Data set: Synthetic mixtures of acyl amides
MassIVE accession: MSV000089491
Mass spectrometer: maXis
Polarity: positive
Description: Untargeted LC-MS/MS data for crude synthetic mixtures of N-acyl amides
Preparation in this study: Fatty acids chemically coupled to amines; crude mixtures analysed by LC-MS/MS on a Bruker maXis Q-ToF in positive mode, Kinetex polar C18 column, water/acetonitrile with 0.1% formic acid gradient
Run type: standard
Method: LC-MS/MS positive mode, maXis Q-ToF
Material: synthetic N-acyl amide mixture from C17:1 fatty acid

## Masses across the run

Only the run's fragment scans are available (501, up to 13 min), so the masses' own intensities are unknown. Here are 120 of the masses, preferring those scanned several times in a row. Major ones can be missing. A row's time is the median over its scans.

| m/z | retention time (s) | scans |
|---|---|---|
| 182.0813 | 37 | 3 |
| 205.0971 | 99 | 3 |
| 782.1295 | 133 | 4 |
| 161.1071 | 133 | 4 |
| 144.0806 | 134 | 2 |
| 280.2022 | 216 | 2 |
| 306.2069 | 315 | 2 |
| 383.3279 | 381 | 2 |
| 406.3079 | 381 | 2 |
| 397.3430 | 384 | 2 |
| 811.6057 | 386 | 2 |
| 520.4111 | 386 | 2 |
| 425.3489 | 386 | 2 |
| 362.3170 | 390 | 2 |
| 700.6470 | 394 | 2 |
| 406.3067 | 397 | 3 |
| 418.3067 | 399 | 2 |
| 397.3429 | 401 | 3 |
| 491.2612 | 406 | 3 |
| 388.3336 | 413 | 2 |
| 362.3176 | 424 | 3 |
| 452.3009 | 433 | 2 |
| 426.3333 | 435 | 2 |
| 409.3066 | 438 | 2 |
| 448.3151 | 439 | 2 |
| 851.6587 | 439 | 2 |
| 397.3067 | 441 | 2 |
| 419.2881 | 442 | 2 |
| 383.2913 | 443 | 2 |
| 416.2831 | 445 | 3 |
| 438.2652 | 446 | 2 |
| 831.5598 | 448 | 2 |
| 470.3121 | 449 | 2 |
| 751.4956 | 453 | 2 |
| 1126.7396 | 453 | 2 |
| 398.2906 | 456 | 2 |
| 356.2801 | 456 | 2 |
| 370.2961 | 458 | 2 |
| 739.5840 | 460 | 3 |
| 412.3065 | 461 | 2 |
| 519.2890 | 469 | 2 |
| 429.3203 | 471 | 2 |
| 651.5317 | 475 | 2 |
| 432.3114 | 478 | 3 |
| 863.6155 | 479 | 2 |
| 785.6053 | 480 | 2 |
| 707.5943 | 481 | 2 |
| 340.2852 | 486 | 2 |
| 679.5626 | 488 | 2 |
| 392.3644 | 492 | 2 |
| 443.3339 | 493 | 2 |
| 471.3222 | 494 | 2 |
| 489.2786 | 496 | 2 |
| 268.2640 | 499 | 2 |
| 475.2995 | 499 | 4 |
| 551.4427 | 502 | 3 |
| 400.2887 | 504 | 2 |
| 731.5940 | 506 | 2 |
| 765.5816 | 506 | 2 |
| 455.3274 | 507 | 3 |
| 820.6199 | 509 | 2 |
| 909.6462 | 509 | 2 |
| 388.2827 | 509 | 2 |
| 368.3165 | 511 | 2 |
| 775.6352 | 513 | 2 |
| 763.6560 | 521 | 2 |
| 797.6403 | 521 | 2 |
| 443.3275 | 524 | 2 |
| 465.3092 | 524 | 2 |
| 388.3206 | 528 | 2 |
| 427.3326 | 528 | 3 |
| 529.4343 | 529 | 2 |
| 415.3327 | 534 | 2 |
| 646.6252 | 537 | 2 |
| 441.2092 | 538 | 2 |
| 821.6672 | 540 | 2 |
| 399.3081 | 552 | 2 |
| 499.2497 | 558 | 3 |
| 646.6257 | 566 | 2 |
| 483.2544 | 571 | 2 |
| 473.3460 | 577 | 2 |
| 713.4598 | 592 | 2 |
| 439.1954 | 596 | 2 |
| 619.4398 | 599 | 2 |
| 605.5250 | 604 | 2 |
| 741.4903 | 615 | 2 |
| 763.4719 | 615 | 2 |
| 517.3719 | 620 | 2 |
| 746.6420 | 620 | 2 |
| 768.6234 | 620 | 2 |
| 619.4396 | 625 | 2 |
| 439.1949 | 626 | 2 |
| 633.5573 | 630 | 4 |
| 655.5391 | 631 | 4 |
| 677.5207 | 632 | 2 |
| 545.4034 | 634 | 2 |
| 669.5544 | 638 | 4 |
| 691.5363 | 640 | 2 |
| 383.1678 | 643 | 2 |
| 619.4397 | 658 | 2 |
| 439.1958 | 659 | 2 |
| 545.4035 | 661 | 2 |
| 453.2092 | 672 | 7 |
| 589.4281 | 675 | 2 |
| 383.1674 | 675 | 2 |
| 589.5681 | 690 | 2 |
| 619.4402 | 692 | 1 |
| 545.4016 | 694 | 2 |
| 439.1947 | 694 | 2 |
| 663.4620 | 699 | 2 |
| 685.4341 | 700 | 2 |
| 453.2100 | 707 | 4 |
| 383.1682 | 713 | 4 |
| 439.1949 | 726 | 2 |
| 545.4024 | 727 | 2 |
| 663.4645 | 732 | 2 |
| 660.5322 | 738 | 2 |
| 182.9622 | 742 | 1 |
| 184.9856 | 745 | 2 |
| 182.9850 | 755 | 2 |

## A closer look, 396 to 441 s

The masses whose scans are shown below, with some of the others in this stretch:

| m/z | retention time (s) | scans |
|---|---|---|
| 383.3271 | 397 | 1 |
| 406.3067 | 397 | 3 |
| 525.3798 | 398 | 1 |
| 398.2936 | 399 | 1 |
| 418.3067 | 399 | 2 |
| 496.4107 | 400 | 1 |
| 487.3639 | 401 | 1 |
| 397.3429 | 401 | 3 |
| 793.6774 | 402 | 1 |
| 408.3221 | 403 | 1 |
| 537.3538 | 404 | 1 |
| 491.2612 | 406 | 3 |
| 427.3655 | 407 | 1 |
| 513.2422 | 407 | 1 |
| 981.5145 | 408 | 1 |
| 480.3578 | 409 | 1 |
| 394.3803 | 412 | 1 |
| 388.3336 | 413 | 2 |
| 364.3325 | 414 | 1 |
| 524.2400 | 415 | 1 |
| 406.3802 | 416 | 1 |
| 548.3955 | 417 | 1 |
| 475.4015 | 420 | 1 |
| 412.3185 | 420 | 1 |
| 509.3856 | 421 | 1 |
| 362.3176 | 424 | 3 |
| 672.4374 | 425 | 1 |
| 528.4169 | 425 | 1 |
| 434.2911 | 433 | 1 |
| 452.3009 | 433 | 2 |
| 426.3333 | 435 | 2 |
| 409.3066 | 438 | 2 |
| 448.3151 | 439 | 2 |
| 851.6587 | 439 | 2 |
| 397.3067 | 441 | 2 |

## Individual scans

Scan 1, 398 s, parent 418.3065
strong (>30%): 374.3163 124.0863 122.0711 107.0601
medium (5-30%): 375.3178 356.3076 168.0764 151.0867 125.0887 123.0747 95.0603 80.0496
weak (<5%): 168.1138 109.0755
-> Tentative composition C24H40N3O3+. This scan alone may not settle the call. (p = 0.65).
Assigned peaks:
80.0496: C5H6N+
95.0603: C5H7N2+
107.0601: C6H7N2+
122.0711: C6H8N3+
124.0863: C6H10N3+
151.0867: C8H11N2O+
168.0764: C7H10N3O2+
374.3163: C23H40N3O+ loss of CO2

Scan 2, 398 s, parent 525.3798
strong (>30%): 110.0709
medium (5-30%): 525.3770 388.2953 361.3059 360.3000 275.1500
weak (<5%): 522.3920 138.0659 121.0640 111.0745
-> Tentative composition C31H49N4O3+. (p = 0.65).
Assigned peaks:
110.0709: C5H8N3+
275.1500: C14H19N4O2+
360.3000: C22H38N3O+
388.2953: C23H38N3O2+
525.3770: C31H49N4O3+ precursor

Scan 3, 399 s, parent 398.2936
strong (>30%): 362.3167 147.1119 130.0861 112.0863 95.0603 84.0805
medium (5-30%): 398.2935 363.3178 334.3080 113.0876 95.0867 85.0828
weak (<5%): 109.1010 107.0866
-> Neutral losses: HCl to 362.3167. Small ions: 147.1119 C6H15N2O2+, 130.0861 C6H12NO2+, 112.0863 C5H10N3+, 95.0603 C5H7N2+, 84.0805 C5H10N+.

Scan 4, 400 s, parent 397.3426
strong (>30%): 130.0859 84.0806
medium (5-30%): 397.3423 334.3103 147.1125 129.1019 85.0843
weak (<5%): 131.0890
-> Ion formula C23H45N2O3+; adduct and structure open. Possibly formed in the source. (p = 1.00).
Assigned peaks:
84.0806: C5H10N+
129.1019: C6H13N2O+
130.0859: C6H12NO2+
147.1125: C6H15N2O2+
334.3103: C22H40NO+ loss of CH5NO2
397.3423: C23H45N2O3+ precursor

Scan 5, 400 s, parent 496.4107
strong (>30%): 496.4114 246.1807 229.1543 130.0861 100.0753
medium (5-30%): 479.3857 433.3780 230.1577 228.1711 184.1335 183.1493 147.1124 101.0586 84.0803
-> Ion C28H54N3O4+, likely [M+H]+ of C28H53N3O4; structure open. (p = 0.83). Likely class: Carboxylic acids and derivatives.
Assigned peaks:
84.0803: C5H10N+
100.0753: C5H10NO+
130.0861: C6H12NO2+
147.1124: C6H15N2O2+
183.1493: C10H19N2O+
184.1335: C10H18NO2+
228.1711: C11H22N3O2+
229.1543: C11H21N2O3+
246.1807: C11H24N3O3+
433.3780: C27H49N2O2+ loss of CH5NO2
479.3857: C28H51N2O4+ loss of NH3
496.4114: C28H54N3O4+ precursor

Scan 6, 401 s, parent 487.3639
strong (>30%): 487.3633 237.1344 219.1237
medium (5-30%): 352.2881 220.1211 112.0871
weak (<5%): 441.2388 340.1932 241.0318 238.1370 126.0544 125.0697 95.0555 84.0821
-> Tentative composition C28H47N4O3+. This scan alone may not settle the call. (p = 0.68).
Assigned peaks:
112.0871: C5H10N3+
219.1237: C11H15N4O+
220.1211: C12H16N2O2+•
237.1344: C11H17N4O2+
352.2881: C24H36N2+•
487.3633: C28H47N4O3+ precursor

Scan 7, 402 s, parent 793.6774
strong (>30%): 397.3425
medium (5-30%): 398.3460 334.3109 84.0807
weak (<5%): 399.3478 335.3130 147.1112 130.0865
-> Tentatively the lipid FA 17:1 amide of lysine (C23H44N2O3, [2M+H]+). Another ion of the same compound would help confirm this. (p = 0.56).
Assigned peaks:
84.0807: C5H10N+
334.3109: C22H40NO+
397.3425: C23H45N2O3+

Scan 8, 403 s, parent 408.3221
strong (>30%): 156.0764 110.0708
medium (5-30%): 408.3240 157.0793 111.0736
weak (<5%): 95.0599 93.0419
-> Ion formula C23H42N3O3+; adduct and structure open. (p = 1.00). Likely class: Carboxylic acids and derivatives.
Assigned peaks:
110.0708: C5H8N3+
156.0764: C6H10N3O2+
408.3240: C23H42N3O3+ precursor

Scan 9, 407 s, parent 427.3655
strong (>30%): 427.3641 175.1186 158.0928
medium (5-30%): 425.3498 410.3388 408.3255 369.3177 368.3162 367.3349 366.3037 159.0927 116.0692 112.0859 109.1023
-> Ion C23H47N4O3+, likely [M+H]+ of C23H46N4O3; structure open. (p = 0.96). Likely class: Carboxylic acids and derivatives.
Candidates for C23H46N4O3 [M+H]+, with the chance of each:
CCCCCCCCCCCCCCCCC(=O)NC(CCCNC(=N)N)C(=O)O (in silico) 0.12
other 0.88
Assigned peaks:
112.0859: C5H10N3+
158.0928: C6H12N3O2+
175.1186: C6H15N4O2+
368.3162: C22H42NO3+ loss of CH5N3
410.3388: C23H44N3O3+ loss of NH3
427.3641: C23H47N4O3+ precursor

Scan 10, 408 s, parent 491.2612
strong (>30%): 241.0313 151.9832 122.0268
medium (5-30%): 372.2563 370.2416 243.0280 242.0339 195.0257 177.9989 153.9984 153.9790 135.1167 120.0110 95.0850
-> Ranked ion formulas (unconfirmed): C23H43N2O5S2+ 0.33. Small ions: 135.1167 C10H15+, 95.0850 C7H11+.

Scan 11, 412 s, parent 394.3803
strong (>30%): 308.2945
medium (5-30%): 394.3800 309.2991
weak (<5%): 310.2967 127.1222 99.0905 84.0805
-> Tentative composition C24H48N3O+. (p = 0.90).
Assigned peaks:
84.0805: C5H10N+
127.1222: C7H15N2+
308.2945: C20H38NO+ loss of C4H10N2
394.3800: C24H48N3O+ precursor

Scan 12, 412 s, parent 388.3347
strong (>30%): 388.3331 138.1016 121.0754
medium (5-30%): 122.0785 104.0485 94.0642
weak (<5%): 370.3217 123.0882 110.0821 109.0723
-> Ranked ion formulas (unconfirmed): C24H42N3O+ 0.56. If right, neutral C24H41N3O, [M+H]+. Under C24H42N3O+: fragments: 370.3217 C24H40N3+, 138.1016 C7H12N3+, 121.0754 C7H9N2+, 104.0485 C7H6N+, 94.0642 C6H8N+.

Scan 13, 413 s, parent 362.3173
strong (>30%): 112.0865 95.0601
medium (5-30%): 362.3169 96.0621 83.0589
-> Ion C22H40N3O+, likely [M+H]+ of C22H39N3O; structure open. (p = 1.00).
Assigned peaks:
95.0601: C5H7N2+
112.0865: C5H10N3+
362.3169: C22H40N3O+ precursor

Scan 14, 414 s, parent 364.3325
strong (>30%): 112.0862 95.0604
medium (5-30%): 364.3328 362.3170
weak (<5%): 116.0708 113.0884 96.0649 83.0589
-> Ion C22H42N3O+, likely [M+H]+ of C22H41N3O; structure open. (p = 0.98). Likely class: Fatty Acyls.
Assigned peaks:
95.0604: C5H7N2+
112.0862: C5H10N3+
364.3328: C22H42N3O+ precursor

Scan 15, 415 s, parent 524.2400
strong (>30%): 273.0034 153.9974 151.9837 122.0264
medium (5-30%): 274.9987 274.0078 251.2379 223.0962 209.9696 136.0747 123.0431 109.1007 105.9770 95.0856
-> Small ions: 109.1007 C8H13+, 95.0856 C7H11+.

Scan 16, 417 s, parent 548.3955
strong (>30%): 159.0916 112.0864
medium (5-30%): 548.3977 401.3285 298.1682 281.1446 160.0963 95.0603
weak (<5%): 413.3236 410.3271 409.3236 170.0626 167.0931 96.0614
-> Small ions: 159.0916 C10H11N2+, 112.0864 C5H10N3+, 95.0603 C5H7N2+.

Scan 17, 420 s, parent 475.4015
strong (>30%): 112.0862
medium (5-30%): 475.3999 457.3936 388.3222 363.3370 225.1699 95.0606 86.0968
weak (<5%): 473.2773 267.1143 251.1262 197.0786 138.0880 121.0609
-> Ranked ion formulas (unconfirmed): C28H51N4O2+ 0.45. Small ions: 112.0862 C5H10N3+, 95.0606 C5H7N2+, 86.0968 C5H12N+.

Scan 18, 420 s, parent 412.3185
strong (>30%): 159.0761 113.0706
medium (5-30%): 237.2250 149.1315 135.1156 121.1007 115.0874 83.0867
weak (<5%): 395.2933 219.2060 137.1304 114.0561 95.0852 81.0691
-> Tentatively the lipid FA 16:1 amide of citrulline (C22H41N3O4, [M+H]+). (p = 0.67).
Assigned peaks:
81.0691: C6H9+
95.0852: C7H11+
113.0706: C5H9N2O+
121.1007: C9H13+
149.1315: C11H17+
159.0761: C6H11N2O3+

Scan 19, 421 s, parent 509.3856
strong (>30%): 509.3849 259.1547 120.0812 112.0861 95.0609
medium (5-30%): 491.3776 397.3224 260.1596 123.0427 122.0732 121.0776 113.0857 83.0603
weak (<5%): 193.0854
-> Small ions: 120.0812 C8H10N+, 112.0861 C5H10N3+, 95.0609 C5H7N2+, 83.0603 C4H7N2+.

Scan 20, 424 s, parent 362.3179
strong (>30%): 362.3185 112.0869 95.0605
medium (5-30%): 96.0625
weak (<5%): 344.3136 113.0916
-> *NCCc1ncc[nH]1 with * = one 17:1 acyl chain, C22H39N3O, [M+H]+ (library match). The chain is known only by its carbons and double bonds.
Assigned peaks:
95.0605: C5H7N2+
112.0869: C5H10N3+
362.3185: C22H40N3O+ precursor

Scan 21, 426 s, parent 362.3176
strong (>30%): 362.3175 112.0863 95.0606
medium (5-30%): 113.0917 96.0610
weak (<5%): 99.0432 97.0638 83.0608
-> Ion C22H40N3O+, likely [M+H]+ of C22H39N3O; structure open. (p = 1.00).
Assigned peaks:
83.0608: C4H7N2+
95.0606: C5H7N2+
112.0863: C5H10N3+
362.3175: C22H40N3O+ precursor

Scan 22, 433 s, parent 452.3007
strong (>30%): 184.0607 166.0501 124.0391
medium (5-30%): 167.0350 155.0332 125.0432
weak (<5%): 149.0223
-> Tentative composition C25H42NO6+. Another ion of the same compound would help confirm this. (p = 0.72).
Assigned peaks:
124.0391: C6H6NO2+
155.0332: C7H7O4+
166.0501: C8H8NO3+
184.0607: C8H10NO4+

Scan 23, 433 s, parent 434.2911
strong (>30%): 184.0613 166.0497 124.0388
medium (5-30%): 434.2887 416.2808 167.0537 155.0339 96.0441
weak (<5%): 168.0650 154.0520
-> Tentative composition C25H40NO5+. (p = 0.79).
Assigned peaks:
96.0441: C5H6NO+
124.0388: C6H6NO2+
155.0339: C7H7O4+
166.0497: C8H8NO3+
168.0650: C8H10NO3+
416.2808: C25H38NO4+ loss of H2O
434.2887: C25H40NO5+ precursor

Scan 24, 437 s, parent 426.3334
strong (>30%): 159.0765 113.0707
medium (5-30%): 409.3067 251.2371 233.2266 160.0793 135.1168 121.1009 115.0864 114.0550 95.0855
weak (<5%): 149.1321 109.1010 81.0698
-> Tentatively the lipid FA 17:1 amide of citrulline (C23H43N3O4, [M+H]+). (p = 0.63).
Assigned peaks:
95.0855: C7H11+
109.1010: C8H13+
113.0707: C5H9N2O+
114.0550: C5H8NO2+
115.0864: C5H11N2O+
121.1009: C9H13+
135.1168: C10H15+
149.1321: C11H17+
159.0765: C6H11N2O3+
233.2266: C17H29+
251.2371: C17H31O+
409.3067: C23H41N2O4+ loss of NH3

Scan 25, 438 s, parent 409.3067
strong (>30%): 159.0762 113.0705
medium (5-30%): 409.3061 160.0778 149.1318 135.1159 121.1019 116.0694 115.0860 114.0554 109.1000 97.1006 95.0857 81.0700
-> Appears at about the same time as scan 24, and the two masses fit one molecule, C23H43N3O4, as [M+H]+ there and [M+H-NH3]+ here. That would make the ion C23H41N2O4+.
Assigned peaks:
81.0700: C6H9+
95.0857: C7H11+
97.1006: C7H13+
109.1000: C8H13+
113.0705: C5H9N2O+
114.0554: C5H8NO2+
121.1019: C9H13+
135.1159: C10H15+
149.1318: C11H17+
159.0762: C6H11N2O3+
409.3061: C23H41N2O4+ precursor

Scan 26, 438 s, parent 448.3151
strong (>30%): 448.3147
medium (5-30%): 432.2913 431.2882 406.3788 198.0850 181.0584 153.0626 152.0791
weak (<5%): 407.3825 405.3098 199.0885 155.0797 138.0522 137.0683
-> Elutes with scan 24, and the two masses fit one molecule, C23H43N3O4, as [M+H]+ there and [M+Na]+ here. Probably FA 17:1 amide of citrulline, C23H43N3O4, as [M+Na]+. (p = 0.75).
Assigned peaks:
137.0683: C5H10N2NaO+
138.0522: C5H9NNaO2+
152.0791: C5H11N3NaO+
153.0626: C5H10N2NaO2+
155.0797: C5H12N2NaO2+
181.0584: C6H10N2NaO3+
198.0850: C6H13N3NaO3+
405.3098: C22H42N2NaO3+ loss of HNCO
431.2882: C23H40N2NaO4+ loss of NH3
448.3147: C23H43N3NaO4+ precursor

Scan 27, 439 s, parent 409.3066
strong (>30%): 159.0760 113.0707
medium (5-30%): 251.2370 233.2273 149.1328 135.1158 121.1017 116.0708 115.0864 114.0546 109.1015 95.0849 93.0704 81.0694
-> Appears at about the same time as scan 24, and together they fit one molecule, C23H43N3O4, as [M+H]+ there and [M+H-NH3]+ here. That would make the ion C23H41N2O4+.
Assigned peaks:
81.0694: C6H9+
93.0704: C7H9+
95.0849: C7H11+
109.1015: C8H13+
113.0707: C5H9N2O+
114.0546: C5H8NO2+
121.1017: C9H13+
135.1158: C10H15+
149.1328: C11H17+
159.0760: C6H11N2O3+
233.2273: C17H29+
251.2370: C17H31O+

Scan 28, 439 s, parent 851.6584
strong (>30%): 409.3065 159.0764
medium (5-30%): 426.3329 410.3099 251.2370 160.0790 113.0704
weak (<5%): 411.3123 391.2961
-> Appears at about the same time as scan 24, and together they fit one molecule, C23H43N3O4, as [M+H]+ there and [2M+H]+ here. Tentatively the lipid FA 17:1 amide of citrulline (C23H43N3O4, [2M+H]+). Another ion of the same compound would help confirm this. (p = 0.65).
Assigned peaks:
113.0704: C5H9N2O+
159.0764: C6H11N2O3+
251.2370: C17H31O+
426.3329: C23H44N3O4+

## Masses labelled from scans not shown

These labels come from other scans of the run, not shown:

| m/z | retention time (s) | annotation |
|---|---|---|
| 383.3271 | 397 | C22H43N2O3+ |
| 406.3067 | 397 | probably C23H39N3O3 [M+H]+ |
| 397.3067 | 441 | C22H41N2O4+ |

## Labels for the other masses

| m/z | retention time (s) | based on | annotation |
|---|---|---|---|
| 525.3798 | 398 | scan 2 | tentatively C31H49N4O3+ |
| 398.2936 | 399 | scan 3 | not assigned |
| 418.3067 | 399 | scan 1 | tentatively C24H40N3O3+ |
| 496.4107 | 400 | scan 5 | probably C28H53N3O4 [M+H]+ |
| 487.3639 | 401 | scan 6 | tentatively C28H47N4O3+ |
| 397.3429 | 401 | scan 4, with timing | probably [M+H]+ of the molecule that gives 793.6774 (tentatively FA 17:1 amide of lysine) |
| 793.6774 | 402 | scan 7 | tentatively FA 17:1 amide of lysine, C23H44N2O3 [2M+H]+ |
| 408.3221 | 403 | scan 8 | C23H42N3O3+ |
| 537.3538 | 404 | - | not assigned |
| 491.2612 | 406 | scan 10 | not assigned |
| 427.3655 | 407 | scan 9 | probably C23H46N4O3 [M+H]+ |
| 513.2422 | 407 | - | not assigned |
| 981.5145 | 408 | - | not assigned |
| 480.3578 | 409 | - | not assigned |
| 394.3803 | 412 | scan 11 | tentatively C24H48N3O+ |
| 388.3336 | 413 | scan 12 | not assigned |
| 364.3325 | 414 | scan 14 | probably C22H41N3O [M+H]+ |
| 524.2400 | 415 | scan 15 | not assigned |
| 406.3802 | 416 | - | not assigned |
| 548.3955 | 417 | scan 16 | not assigned |
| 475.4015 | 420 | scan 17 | not assigned |
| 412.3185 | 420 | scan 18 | tentatively FA 16:1 amide of citrulline, C22H41N3O4 [M+H]+ |
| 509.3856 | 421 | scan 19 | not assigned |
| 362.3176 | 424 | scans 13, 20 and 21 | probably C22H39N3O [M+H]+ |
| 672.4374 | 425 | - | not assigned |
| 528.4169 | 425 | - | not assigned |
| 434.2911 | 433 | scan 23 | tentatively C25H40NO5+ |
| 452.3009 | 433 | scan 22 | tentatively C25H42NO6+ |
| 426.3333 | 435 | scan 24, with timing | probably [M+H]+ of the molecule that gives 448.3151 (likely FA 17:1 amide of citrulline) |
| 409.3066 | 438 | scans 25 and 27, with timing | probably [M+H-NH3]+ of the molecule that gives 851.6587 (tentatively FA 17:1 amide of citrulline) |
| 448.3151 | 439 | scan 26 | likely FA 17:1 amide of citrulline, C23H43N3O4 [M+Na]+ |
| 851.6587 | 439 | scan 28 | tentatively FA 17:1 amide of citrulline, C23H43N3O4 [2M+H]+ |

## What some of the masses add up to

- At 402 s, 2 masses probably come from one molecule, tentatively FA 17:1 amide of lysine (C23H44N2O3): 793.6774 [2M+H]+ and 397.3429 [M+H]+.
- At 439 s, 2 masses probably come from one molecule, likely FA 17:1 amide of citrulline (C23H43N3O4): 448.3151 [M+Na]+ and 426.3333 [M+H]+.
- At 439 s, 2 masses probably come from one molecule, tentatively FA 17:1 amide of citrulline (C23H43N3O4): 851.6587 [2M+H]+ and 409.3066 [M+H-NH3]+.